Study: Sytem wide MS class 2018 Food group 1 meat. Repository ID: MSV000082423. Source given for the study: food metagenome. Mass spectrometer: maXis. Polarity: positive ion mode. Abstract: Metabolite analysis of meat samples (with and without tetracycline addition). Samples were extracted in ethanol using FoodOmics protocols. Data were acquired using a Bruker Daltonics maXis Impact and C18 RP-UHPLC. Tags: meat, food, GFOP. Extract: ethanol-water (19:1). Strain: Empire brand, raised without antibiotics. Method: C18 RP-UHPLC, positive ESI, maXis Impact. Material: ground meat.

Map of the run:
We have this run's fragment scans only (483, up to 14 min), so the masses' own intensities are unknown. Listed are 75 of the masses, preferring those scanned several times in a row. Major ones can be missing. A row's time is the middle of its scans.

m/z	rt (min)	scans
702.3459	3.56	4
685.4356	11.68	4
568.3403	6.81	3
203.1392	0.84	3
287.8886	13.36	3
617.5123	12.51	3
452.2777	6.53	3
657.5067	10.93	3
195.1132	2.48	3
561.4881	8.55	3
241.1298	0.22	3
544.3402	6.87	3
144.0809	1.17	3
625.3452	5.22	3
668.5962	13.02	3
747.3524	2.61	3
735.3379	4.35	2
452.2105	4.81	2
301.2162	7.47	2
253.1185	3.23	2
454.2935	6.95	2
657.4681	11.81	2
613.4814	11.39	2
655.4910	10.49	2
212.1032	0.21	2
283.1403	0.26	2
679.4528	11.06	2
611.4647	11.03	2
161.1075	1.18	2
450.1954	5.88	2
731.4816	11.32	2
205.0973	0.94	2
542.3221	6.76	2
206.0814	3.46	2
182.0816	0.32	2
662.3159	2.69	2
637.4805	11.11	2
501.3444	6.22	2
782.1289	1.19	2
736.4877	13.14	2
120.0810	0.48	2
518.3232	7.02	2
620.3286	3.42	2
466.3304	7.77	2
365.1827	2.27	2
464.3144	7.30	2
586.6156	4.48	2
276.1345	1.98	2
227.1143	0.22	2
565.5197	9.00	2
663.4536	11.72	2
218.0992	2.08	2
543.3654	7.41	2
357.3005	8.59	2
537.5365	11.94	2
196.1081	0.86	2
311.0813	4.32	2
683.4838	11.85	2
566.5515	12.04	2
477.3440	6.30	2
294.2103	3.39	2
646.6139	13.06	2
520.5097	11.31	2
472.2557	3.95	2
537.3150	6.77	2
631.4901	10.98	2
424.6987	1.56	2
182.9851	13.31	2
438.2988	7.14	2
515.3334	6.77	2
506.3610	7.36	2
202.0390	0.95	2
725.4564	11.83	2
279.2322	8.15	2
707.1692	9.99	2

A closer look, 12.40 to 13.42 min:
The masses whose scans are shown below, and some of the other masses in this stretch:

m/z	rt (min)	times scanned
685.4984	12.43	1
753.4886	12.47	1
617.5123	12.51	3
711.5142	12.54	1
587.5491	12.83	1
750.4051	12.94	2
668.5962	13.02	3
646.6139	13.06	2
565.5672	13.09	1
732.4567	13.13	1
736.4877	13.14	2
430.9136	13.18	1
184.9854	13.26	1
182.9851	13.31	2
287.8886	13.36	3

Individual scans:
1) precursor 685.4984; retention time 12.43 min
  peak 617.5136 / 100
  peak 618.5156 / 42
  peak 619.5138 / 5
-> Tentative formulas, best first: C39H74O5PS+ 0.08. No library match.

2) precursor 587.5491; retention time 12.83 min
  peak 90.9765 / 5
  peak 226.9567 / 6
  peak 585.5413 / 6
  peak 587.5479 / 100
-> Reads as inorganic or metal-containing ion. This scan alone may not settle the call.

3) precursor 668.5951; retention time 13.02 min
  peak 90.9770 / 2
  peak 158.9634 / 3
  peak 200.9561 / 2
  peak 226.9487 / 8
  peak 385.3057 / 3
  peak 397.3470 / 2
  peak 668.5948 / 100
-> Ion formula C42H79NNaO3+; adduct and structure open. Another ion of the same compound would help confirm this.

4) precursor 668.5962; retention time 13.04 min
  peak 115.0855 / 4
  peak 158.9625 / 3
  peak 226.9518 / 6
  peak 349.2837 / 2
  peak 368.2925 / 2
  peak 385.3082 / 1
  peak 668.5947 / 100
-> Ion formula C42H79NNaO3+; adduct and structure open. Another ion of the same compound would help confirm this.

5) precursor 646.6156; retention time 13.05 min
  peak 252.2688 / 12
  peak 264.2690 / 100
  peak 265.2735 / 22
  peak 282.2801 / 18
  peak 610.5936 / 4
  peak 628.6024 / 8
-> Level 3: Cer 18:1;O2/24:2 | C42H79NO3 | [M+H]+.
Peak assignments: m/z 252.2688 C17H34N+; m/z 264.2690 C18H34N+; m/z 282.2801 C18H36NO+; m/z 610.5936 C42H76NO+; m/z 628.6024 C42H78NO2+

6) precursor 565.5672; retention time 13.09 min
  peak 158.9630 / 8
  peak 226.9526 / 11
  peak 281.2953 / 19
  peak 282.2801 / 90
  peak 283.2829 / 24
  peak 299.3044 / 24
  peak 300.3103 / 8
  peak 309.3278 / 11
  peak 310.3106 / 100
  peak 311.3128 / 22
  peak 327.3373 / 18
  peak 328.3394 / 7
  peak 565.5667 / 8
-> [M+H]+ of C36H72N2O2; a weak lead is N-[2-(hexadecanoylamino)ethyl]octadecanamide, CCCCCCCCCCCCCCCCCC(=O)NCCNC(=O)CCCCCCCCCCCCCCC or something close to it. Class: Fatty Acyls.
Peak assignments: m/z 281.2953 C18H37N2+; m/z 282.2801 C18H36NO+; m/z 309.3278 C20H41N2+; m/z 310.3106 C20H40NO+; m/z 327.3373 C20H43N2O+; m/z 565.5667 C36H73N2O2+ precursor

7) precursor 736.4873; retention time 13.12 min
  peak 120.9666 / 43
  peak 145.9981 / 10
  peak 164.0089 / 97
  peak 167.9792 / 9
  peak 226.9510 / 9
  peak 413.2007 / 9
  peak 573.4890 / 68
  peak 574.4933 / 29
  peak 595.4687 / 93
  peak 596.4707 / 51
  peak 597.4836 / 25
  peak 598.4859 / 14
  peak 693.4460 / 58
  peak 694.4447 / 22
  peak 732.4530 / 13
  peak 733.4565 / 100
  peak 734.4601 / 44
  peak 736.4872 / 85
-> Ion formula C39H72NNaO8P+; adduct and structure open. Class: Glycerophospholipids.
Peak assignments: m/z 145.9981 C2H6NNaO3P+; m/z 164.0089 C2H8NNaO4P+; m/z 598.4859 C38H64NO4+; m/z 693.4460 C37H67NaO8P+; m/z 694.4447 C36H66NNaO8P+; m/z 736.4872 C39H72NNaO8P+ precursor

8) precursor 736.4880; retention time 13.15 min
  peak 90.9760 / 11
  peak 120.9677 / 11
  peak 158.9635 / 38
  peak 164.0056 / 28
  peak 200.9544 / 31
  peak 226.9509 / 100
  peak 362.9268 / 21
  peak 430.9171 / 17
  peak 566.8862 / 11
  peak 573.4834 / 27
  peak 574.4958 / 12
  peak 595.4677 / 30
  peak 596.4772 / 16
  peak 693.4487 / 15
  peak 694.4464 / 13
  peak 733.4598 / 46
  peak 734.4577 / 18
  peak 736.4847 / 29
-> Ion formula C39H72NNaO8P+; adduct and structure open. This scan alone may not settle the call. Some main peaks are unassigned, so the spectrum may be mixed.

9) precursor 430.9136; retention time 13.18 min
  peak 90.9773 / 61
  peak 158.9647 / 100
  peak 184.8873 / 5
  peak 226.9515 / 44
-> Reads as salt cluster ion.

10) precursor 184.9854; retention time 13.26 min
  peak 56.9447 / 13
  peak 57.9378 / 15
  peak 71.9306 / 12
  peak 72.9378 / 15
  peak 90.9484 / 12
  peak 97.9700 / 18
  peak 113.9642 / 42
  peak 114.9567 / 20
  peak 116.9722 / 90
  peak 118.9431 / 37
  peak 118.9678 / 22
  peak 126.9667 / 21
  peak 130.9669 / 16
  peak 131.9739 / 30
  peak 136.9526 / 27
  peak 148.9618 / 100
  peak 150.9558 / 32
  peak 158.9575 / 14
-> Reads as inorganic or metal-containing ion.

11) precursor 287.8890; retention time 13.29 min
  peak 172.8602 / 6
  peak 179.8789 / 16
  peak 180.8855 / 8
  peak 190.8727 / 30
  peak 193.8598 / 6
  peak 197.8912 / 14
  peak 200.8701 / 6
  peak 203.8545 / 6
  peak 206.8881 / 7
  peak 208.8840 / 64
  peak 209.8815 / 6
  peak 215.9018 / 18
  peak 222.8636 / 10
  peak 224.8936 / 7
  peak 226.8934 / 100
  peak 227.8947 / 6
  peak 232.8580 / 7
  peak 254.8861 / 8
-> Reads as inorganic or metal-containing ion.

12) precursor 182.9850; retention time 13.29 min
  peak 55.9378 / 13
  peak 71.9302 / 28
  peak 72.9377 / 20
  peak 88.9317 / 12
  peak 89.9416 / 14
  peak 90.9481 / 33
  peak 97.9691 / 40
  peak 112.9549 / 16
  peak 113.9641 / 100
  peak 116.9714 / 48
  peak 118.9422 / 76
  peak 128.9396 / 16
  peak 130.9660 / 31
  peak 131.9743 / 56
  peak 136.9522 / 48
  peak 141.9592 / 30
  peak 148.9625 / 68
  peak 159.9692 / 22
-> Reads as inorganic or metal-containing ion.

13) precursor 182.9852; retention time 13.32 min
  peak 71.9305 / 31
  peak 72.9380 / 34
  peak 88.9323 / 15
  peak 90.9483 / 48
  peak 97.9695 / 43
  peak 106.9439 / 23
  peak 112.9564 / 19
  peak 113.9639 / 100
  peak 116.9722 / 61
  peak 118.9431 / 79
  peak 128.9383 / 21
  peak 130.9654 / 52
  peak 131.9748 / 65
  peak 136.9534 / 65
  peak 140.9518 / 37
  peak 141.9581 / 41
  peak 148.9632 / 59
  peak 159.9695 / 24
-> Reads as inorganic or metal-containing ion.

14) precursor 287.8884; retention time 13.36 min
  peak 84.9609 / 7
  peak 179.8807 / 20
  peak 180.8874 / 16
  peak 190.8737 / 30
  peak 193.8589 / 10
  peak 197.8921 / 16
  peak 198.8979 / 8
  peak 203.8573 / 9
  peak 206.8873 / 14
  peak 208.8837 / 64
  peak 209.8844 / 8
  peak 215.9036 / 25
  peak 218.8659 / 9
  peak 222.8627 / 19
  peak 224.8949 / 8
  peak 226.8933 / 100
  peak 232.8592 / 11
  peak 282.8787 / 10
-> Reads as inorganic or metal-containing ion.

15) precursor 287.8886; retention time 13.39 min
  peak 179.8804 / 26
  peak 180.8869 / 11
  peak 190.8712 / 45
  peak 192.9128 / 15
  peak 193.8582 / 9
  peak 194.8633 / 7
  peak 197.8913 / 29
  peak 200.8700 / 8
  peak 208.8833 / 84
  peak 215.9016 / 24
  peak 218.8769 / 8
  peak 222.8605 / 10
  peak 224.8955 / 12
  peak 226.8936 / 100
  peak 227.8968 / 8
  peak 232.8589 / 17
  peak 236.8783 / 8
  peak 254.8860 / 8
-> Reads as inorganic or metal-containing ion.

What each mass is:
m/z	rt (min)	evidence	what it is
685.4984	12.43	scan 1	unlabelled
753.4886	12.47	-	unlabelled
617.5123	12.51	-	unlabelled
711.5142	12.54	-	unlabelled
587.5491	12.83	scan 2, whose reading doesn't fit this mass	unlabelled
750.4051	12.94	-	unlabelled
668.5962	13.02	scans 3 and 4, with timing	probably [M+Na]+ of the molecule that gives 646.6139 (Cer 18:1;O2/24:2)
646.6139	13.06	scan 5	Cer 18:1;O2/24:2, C42H79NO3 [M+H]+
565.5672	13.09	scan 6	tentatively N-[2-(hexadecanoylamino)ethyl]octadecanamide or an isomer, C36H72N2O2 [M+H]+, usually a lab contaminant
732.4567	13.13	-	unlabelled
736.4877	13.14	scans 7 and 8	C39H72NNaO8P+
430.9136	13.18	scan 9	probably a salt cluster ion
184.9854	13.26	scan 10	probably an inorganic or metal-containing ion
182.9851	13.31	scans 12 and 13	probably an inorganic or metal-containing ion
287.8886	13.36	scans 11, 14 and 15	probably an inorganic or metal-containing ion

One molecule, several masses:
- At 13.06 min, 2 masses probably come from one molecule, Cer 18:1;O2/24:2 (C42H79NO3): 646.6139 [M+H]+ and 668.5962 [M+Na]+.